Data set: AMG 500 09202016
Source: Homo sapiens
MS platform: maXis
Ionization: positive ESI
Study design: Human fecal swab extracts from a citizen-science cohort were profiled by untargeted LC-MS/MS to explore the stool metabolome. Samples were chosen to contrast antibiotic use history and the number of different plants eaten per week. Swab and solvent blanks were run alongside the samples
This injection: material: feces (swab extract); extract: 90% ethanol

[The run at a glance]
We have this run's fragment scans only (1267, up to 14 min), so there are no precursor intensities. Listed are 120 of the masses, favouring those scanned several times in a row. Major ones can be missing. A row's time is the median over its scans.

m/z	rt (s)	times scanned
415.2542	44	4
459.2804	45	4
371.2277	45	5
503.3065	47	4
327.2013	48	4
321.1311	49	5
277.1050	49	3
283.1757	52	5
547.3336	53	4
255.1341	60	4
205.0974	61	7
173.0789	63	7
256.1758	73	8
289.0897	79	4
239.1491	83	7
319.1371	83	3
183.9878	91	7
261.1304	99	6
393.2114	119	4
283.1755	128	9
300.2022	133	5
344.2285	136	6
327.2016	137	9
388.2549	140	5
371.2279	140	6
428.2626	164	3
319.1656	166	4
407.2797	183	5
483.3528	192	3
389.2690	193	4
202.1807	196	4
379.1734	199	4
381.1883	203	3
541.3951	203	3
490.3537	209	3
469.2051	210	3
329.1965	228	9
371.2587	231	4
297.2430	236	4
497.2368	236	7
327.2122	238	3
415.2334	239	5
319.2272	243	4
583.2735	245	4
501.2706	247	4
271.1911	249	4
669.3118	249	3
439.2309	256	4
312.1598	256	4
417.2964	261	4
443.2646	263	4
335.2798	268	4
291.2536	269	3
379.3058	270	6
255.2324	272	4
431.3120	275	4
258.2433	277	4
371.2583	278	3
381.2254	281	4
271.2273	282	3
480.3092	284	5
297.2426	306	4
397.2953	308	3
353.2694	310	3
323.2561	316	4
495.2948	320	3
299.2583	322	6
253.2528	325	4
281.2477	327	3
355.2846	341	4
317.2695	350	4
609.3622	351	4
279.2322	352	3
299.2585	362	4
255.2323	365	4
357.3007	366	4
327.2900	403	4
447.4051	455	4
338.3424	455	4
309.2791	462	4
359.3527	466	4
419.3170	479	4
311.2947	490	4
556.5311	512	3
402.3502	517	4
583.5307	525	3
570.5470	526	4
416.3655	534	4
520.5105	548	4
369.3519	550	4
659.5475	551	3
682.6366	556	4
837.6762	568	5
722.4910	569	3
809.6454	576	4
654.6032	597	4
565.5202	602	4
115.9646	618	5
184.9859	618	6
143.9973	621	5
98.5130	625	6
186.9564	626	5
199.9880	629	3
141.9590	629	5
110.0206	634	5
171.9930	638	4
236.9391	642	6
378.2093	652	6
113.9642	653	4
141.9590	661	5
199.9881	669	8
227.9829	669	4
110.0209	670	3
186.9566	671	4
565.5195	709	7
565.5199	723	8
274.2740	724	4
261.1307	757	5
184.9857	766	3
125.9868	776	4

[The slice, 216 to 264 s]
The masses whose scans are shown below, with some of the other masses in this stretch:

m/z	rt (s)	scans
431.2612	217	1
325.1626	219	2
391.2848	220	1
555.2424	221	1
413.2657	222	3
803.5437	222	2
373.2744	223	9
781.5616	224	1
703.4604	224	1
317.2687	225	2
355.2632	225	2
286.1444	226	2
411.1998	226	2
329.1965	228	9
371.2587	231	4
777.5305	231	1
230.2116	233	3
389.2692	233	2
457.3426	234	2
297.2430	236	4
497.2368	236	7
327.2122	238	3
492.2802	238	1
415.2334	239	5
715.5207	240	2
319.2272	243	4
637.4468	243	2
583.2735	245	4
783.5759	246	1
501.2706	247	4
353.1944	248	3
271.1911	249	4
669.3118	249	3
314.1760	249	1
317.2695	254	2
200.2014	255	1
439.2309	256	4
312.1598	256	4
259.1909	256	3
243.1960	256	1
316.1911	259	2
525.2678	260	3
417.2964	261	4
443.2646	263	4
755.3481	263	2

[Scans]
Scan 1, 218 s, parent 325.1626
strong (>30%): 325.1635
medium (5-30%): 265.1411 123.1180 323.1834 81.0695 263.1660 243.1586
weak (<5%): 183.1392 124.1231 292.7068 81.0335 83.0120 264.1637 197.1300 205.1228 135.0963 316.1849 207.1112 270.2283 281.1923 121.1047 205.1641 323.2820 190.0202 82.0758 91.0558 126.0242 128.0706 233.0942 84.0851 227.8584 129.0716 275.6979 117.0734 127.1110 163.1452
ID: Tentative composition C15H26NaO6+. This scan alone may not settle the call.
Annotated peaks:
  m/z 81.0335 C5H5O+
  m/z 81.0695 C6H9+
  m/z 83.0120 C4H3O2+
  m/z 123.1180 C9H15+
  m/z 183.1392 C11H19O2+
  m/z 205.1228 C13H17O2+
  m/z 243.1586 C13H23O4+
  m/z 265.1411 C13H22NaO4+
  m/z 325.1635 C15H26NaO6+ precursor

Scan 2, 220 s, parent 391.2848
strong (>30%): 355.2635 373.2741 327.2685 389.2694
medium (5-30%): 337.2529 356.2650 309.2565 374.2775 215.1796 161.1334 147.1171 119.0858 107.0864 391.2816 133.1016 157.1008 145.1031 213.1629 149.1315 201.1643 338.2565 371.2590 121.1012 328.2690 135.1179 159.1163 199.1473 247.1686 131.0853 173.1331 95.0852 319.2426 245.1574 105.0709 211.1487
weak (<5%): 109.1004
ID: Tentative: 12-Ketolithocholic acid (C24H38O4, [M+H]+), CC(CCC(=O)O)C1CCC2C3CCC4CC(O)CCC4(C)C3CC(=O)C12C, or a close isomer.
Annotated peaks:
  m/z 95.0852 C7H11+
  m/z 105.0709 C8H9+
  m/z 107.0864 C8H11+
  m/z 119.0858 C9H11+
  m/z 121.1012 C9H13+
  m/z 131.0853 C10H11+
  m/z 133.1016 C10H13+
  m/z 135.1179 C10H15+
  m/z 147.1171 C11H15+
  m/z 157.1008 C12H13+
  m/z 159.1163 C12H15+
  m/z 161.1334 C12H17+
  m/z 173.1331 C13H17+
  m/z 201.1643 C15H21+
  m/z 211.1487 C16H19+
  m/z 215.1796 C16H23+
  m/z 319.2426 C24H31+
  m/z 327.2685 C23H35O+
  m/z 337.2529 C24H33O+
  m/z 355.2635 C24H35O2+
  m/z 373.2741 C24H37O3+
  m/z 391.2816 C24H39O4+ precursor

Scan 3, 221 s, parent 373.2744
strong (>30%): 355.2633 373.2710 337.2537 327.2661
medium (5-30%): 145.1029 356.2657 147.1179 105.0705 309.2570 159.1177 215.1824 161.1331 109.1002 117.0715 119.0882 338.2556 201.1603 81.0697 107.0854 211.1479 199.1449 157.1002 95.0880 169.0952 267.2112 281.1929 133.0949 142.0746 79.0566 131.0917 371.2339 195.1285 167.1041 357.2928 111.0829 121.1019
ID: Appears at about the same time as scan 2, and together they fit one molecule, C24H38O4, as [M+H]+ there and [M+H-H2O]+ here. So this ion is probably C24H37O3+.
Annotated peaks:
  m/z 81.0697 C6H9+
  m/z 105.0705 C8H9+
  m/z 107.0854 C8H11+
  m/z 121.1019 C9H13+
  m/z 147.1179 C11H15+
  m/z 159.1177 C12H15+
  m/z 161.1331 C12H17+
  m/z 211.1479 C16H19+
  m/z 267.2112 C20H27+
  m/z 309.2570 C23H33+
  m/z 337.2537 C24H33O+
  m/z 355.2633 C24H35O2+
  m/z 373.2710 C24H37O3+ precursor

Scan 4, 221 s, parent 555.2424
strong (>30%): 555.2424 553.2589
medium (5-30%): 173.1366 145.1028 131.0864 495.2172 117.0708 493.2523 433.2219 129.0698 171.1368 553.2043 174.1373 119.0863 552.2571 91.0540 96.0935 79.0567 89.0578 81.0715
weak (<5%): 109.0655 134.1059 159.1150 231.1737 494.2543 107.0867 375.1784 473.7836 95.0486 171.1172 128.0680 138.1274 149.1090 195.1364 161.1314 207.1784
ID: Small ions: 131.0864 C10H11+, 129.0698 C10H9+, 119.0863 C9H11+, 117.0708 C9H9+, 109.0655 C7H9O+, 91.0540 C7H7+.

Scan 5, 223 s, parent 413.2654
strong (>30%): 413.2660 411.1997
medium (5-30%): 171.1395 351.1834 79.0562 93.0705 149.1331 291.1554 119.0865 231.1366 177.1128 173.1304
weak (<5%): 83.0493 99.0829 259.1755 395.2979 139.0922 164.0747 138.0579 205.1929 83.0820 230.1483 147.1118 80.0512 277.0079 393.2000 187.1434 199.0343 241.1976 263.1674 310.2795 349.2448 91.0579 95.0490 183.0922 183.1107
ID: Comes out with scan 2, and the two masses fit one molecule, C24H38O4, as [M+H]+ there and [M+Na]+ here. So this ion is probably C24H38NaO4+.

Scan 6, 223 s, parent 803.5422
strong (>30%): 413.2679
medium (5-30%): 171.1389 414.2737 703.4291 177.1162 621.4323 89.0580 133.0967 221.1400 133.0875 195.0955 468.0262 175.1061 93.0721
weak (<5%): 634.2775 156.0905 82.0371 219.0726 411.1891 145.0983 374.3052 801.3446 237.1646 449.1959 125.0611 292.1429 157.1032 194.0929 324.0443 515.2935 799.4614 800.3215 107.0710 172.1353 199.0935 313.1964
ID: Appears at about the same time as scan 2, and together they fit one molecule, C24H38O4, as [M+H]+ there and [2M+Na]+ here. That would make the ion C48H76NaO8+.
Annotated peaks:
  m/z 171.1389 C10H19O2+
  m/z 621.4323 C34H62NaO8+

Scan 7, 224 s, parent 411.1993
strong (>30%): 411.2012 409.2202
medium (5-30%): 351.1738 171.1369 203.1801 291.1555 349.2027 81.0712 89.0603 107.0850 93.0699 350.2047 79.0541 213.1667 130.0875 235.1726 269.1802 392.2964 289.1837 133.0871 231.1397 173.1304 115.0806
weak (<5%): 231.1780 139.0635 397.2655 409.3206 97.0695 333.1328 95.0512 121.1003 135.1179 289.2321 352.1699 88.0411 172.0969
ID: Small ions: 135.1179 C10H15+, 93.0699 C7H9+, 89.0603 C4H9O2+, 79.0541 C6H7+.

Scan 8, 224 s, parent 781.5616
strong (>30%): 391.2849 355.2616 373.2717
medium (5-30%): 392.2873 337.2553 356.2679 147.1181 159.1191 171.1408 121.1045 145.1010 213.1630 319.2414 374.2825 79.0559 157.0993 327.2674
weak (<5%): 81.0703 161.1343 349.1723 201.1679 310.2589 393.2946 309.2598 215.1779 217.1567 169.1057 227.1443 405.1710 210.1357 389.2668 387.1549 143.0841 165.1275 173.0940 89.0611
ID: Elutes with scan 2, and the two masses fit one molecule, C24H38O4, as [M+H]+ there and [2M+H]+ here. That would make the ion C48H77O8+.

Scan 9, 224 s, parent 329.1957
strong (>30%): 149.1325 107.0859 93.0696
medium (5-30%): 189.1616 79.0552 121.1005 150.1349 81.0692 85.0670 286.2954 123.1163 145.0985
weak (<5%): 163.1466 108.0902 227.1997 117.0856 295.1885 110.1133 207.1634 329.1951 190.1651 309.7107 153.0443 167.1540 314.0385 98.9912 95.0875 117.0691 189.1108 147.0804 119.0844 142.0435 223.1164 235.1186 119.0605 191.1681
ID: Likely formula C17H28O6 ([M+H]+, ion C17H29O6+). This scan alone may not settle the call.
Annotated peaks:
  m/z 79.0552 C6H7+
  m/z 81.0692 C6H9+
  m/z 93.0696 C7H9+
  m/z 107.0859 C8H11+
  m/z 123.1163 C9H15+
  m/z 149.1325 C11H17+
  m/z 329.1951 C17H29O6+ precursor

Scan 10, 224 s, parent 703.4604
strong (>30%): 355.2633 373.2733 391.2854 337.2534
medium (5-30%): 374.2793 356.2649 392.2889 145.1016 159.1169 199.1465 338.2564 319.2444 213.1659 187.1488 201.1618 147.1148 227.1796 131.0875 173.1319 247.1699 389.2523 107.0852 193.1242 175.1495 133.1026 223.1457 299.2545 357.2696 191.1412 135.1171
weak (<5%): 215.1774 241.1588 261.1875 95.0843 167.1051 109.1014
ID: Small ions: 159.1169 C12H15+, 145.1016 C11H13+, 135.1171 C10H15+, 107.0852 C8H11+.

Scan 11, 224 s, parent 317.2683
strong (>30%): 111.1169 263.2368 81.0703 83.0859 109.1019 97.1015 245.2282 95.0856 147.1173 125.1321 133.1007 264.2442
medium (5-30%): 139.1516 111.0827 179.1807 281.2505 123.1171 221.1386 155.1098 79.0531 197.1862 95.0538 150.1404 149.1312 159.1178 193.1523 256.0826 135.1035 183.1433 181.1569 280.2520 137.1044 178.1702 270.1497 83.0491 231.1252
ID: Likely formula C18H36O4 ([M+H]+, ion C18H37O4+).
Annotated peaks:
  m/z 81.0703 C6H9+
  m/z 83.0491 C5H7O+
  m/z 83.0859 C6H11+
  m/z 95.0856 C7H11+
  m/z 97.1015 C7H13+
  m/z 109.1019 C8H13+
  m/z 111.1169 C8H15+
  m/z 123.1171 C9H15+
  m/z 125.1321 C9H17+
  m/z 133.1007 C10H13+
  m/z 147.1173 C11H15+
  m/z 159.1178 C12H15+
  m/z 245.2282 C18H29+
  m/z 263.2368 C18H31O+
Structure candidates for C18H36O4 [M+H]+, most likely first:
  9,18-dihydroxyoctadecanoic acid, O=C(O)CCCCCCCC(O)CCCCCCCCCO (0.06)
  9,10-Dihydroxystearic acid, CCCCCCCCC(O)C(O)CCCCCCCC(=O)O (0.05)
  something else (0.89)

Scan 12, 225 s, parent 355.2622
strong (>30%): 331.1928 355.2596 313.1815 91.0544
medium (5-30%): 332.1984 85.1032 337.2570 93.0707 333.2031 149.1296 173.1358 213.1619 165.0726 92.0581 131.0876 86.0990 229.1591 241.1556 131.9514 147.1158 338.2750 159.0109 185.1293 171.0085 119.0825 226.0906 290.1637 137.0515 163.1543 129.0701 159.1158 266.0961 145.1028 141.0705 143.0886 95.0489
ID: Small ions: 141.0705 C11H9+, 129.0701 C10H9+, 93.0707 C7H9+, 91.0544 C7H7+.

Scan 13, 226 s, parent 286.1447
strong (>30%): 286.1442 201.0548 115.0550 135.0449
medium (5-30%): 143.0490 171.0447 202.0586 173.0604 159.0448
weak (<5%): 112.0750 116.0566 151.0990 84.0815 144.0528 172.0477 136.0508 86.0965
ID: Putatively Piperine (C17H19NO3, [M+H]+): O=C(C=CC=Cc1ccc2c(c1)OCO2)N1CCCCC1.
Annotated peaks:
  m/z 84.0815 C5H10N+ tetrahydropyridinium (piperidine type)
  m/z 86.0965 C5H12N+
  m/z 112.0750 C6H10NO+
  m/z 115.0550 C9H7+
  m/z 135.0449 C8H7O2+
  m/z 143.0490 C10H7O+
  m/z 159.0448 C10H7O2+
  m/z 171.0447 C11H7O2+
  m/z 173.0604 C11H9O2+
  m/z 201.0548 C12H9O3+
  m/z 286.1442 C17H20NO3+ precursor

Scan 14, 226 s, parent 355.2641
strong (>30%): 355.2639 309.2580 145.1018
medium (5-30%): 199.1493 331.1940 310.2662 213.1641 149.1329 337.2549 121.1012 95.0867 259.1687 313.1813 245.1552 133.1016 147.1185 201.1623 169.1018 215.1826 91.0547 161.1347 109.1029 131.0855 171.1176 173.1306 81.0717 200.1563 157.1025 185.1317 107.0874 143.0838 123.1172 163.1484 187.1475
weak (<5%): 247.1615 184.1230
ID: The ion is C24H35O2+.
Annotated peaks:
  m/z 91.0547 C7H7+
  m/z 95.0867 C7H11+
  m/z 121.1012 C9H13+
  m/z 123.1172 C9H15+
  m/z 131.0855 C10H11+
  m/z 133.1016 C10H13+
  m/z 145.1018 C11H13+
  m/z 149.1329 C11H17+
  m/z 157.1025 C12H13+
  m/z 163.1484 C12H19+
  m/z 169.1018 C13H13+
  m/z 171.1176 C13H15+
  m/z 199.1493 C15H19+
  m/z 213.1641 C16H21+
  m/z 245.1552 C16H21O2+
  m/z 259.1687 C17H23O2+
  m/z 309.2580 C23H33+
  m/z 310.2662 C23H34+•
  m/z 337.2549 C24H33O+
  m/z 355.2639 C24H35O2+ precursor

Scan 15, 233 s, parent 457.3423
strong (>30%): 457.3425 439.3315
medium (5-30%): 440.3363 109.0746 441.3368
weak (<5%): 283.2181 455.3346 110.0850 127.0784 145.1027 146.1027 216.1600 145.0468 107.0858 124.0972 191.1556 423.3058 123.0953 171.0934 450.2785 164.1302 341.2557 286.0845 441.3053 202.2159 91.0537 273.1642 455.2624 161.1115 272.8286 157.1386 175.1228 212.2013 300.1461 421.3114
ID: Tentative composition C28H45N2O3+. This scan alone may not settle the call.
Annotated peaks:
  m/z 283.2181 C19H27N2+
  m/z 439.3315 C28H43N2O2+
  m/z 457.3425 C28H45N2O3+ precursor

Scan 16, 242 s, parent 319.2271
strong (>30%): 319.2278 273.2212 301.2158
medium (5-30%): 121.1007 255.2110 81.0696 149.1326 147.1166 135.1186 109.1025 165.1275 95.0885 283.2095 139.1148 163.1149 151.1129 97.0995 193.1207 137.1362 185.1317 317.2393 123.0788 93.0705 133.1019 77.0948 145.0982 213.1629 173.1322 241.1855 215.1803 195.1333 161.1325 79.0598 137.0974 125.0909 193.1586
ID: The ion is C20H31O3+. Class: Prenol lipids.
Annotated peaks:
  m/z 81.0696 C6H9+
  m/z 93.0705 C7H9+
  m/z 121.1007 C9H13+
  m/z 133.1019 C10H13+
  m/z 137.0974 C9H13O+
  m/z 147.1166 C11H15+
  m/z 149.1326 C11H17+
  m/z 151.1129 C10H15O+
  m/z 161.1325 C12H17+
  m/z 165.1275 C11H17O+
  m/z 173.1322 C13H17+
  m/z 193.1586 C13H21O+
  m/z 215.1803 C16H23+
  m/z 255.2110 C19H27+
  m/z 273.2212 C19H29O+
  m/z 301.2158 C20H29O2+
  m/z 319.2278 C20H31O3+ precursor
Structure candidates for C20H30O3 [M+H]+, most likely first:
  Isosteviol, CC12CCC3C(CCC4C(C)(C(=O)O)CCCC34C)(CC1=O)C2 (0.25)
  Steviol, C=C1CC23CCC4C(C)(C(=O)O)CCCC4(C)C2CCC1(O)C3 (0.11)
  something else (0.64)

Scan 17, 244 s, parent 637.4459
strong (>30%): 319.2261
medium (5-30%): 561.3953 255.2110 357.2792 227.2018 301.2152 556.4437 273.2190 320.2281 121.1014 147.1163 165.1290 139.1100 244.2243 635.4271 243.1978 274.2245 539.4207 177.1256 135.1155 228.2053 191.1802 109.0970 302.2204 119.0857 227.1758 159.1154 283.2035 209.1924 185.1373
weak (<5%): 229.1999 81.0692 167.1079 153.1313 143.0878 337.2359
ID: The ion is C40H61O6+.
Annotated peaks:
  m/z 81.0692 C6H9+
  m/z 119.0857 C9H11+
  m/z 121.1014 C9H13+
  m/z 147.1163 C11H15+
  m/z 167.1079 C10H15O2+
  m/z 191.1802 C14H23+
  m/z 227.2018 C14H27O2+
  m/z 255.2110 C19H27+
  m/z 319.2261 C20H31O3+
  m/z 357.2792 C24H37O2+
  m/z 561.3953 C37H53O4+

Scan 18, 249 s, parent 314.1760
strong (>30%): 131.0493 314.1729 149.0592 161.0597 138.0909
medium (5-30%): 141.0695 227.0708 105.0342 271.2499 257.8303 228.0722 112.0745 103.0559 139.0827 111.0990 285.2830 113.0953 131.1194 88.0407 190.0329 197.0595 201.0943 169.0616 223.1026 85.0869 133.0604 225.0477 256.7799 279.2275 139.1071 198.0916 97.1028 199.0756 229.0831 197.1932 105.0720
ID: Small ions: 141.0695 C11H9+.

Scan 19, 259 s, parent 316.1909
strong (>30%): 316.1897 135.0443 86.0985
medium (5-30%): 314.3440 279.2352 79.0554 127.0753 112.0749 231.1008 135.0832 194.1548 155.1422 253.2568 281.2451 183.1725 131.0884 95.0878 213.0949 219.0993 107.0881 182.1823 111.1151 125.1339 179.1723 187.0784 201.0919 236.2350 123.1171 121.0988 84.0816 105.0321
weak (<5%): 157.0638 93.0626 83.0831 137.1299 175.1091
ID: The ion is C19H26NO3+.
Annotated peaks:
  m/z 79.0554 C6H7+
  m/z 84.0816 C5H10N+
  m/z 123.1171 C9H15+
  m/z 127.0753 C7H11O2+
  m/z 135.0443 C8H7O2+
  m/z 194.1548 C12H20NO+
  m/z 201.0919 C13H13O2+
  m/z 316.1897 C19H26NO3+ precursor

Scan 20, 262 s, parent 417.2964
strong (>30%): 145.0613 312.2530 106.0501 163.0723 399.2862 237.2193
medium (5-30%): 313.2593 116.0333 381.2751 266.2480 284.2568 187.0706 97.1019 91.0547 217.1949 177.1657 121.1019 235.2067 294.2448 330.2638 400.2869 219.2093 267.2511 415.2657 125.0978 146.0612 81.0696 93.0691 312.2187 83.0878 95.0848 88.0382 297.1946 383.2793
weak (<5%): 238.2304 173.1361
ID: Likely formula C21H40N2O6 ([M+H]+, ion C21H41N2O6+).
Annotated peaks:
  m/z 81.0696 C6H9+
  m/z 91.0547 C7H7+
  m/z 95.0848 C7H11+
  m/z 97.1019 C7H13+
  m/z 106.0501 C3H8NO3+
  m/z 121.1019 C9H13+
  m/z 145.0613 C5H9N2O3+
  m/z 146.0612 C9H8NO+
  m/z 163.0723 C5H11N2O4+
  m/z 217.1949 C16H25+
  m/z 235.2067 C16H27O+
  m/z 266.2480 C17H32NO+
  m/z 294.2448 C18H32NO2+
  m/z 312.2187 C17H30NO4+
  m/z 312.2530 C18H34NO3+
  m/z 330.2638 C18H36NO4+
  m/z 381.2751 C21H37N2O4+
  m/z 399.2862 C21H39N2O5+
Structure candidates for C21H40N2O6 [M+H]+, most likely first:
  CCCCCCCCCCCCCC(O)CC(=O)NCC(=O)NC(CO)C(=O)O (in silico) (0.15)
  CC(C)CCCCCCCCCCC(O)CC(=O)NCC(=O)NC(CO)C(=O)O (in silico) (0.06)
  something else (0.79)

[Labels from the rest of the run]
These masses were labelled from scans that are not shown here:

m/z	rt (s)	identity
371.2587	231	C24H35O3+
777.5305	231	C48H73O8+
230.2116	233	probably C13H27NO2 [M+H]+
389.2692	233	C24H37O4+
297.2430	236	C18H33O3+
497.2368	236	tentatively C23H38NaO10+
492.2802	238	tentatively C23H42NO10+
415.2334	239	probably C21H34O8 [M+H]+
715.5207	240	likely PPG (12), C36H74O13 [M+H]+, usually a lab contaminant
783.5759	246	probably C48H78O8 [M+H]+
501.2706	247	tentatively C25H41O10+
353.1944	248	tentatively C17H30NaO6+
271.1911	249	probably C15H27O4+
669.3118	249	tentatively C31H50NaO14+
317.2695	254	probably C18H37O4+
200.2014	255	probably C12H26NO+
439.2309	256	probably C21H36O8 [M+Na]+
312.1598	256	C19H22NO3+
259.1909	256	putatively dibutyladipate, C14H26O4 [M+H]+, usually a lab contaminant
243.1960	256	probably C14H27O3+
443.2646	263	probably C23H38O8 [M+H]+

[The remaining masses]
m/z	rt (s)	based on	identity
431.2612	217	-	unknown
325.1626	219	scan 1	tentatively C15H26NaO6+
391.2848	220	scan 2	tentatively 12-Ketolithocholic acid or an isomer, C24H38O4 [M+H]+
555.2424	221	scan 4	unknown
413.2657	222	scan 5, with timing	probably [M+Na]+ of the molecule that gives 391.2848 (tentatively 12-Ketolithocholic acid or an isomer)
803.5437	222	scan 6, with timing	probably [2M+Na]+ of the molecule that gives 391.2848 (tentatively 12-Ketolithocholic acid or an isomer)
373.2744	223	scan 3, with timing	probably [M+H-H2O]+ of the molecule that gives 391.2848 (tentatively 12-Ketolithocholic acid or an isomer)
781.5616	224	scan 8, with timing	probably [2M+H]+ of the molecule that gives 391.2848 (tentatively 12-Ketolithocholic acid or an isomer)
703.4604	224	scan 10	unknown
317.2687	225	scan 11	probably C18H36O4 [M+H]+
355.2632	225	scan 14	C24H35O2+
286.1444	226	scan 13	putatively Piperine, C17H19NO3 [M+H]+
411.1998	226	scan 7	unknown
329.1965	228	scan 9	probably C17H28O6 [M+H]+
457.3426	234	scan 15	tentatively C28H45N2O3+
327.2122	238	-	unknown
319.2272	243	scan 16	C20H31O3+
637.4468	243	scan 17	C40H61O6+
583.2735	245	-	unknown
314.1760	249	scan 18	unknown
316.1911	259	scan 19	C19H26NO3+
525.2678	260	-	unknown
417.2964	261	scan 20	probably C21H40N2O6 [M+H]+
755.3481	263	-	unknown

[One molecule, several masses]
- At 220 s, 5 masses probably come from one molecule, tentatively 12-Ketolithocholic acid or an isomer (C24H38O4): 391.2848 [M+H]+, 413.2657 [M+Na]+, 373.2744 [M+H-H2O]+, 781.5616 [2M+H]+ and 803.5437 [2M+Na]+.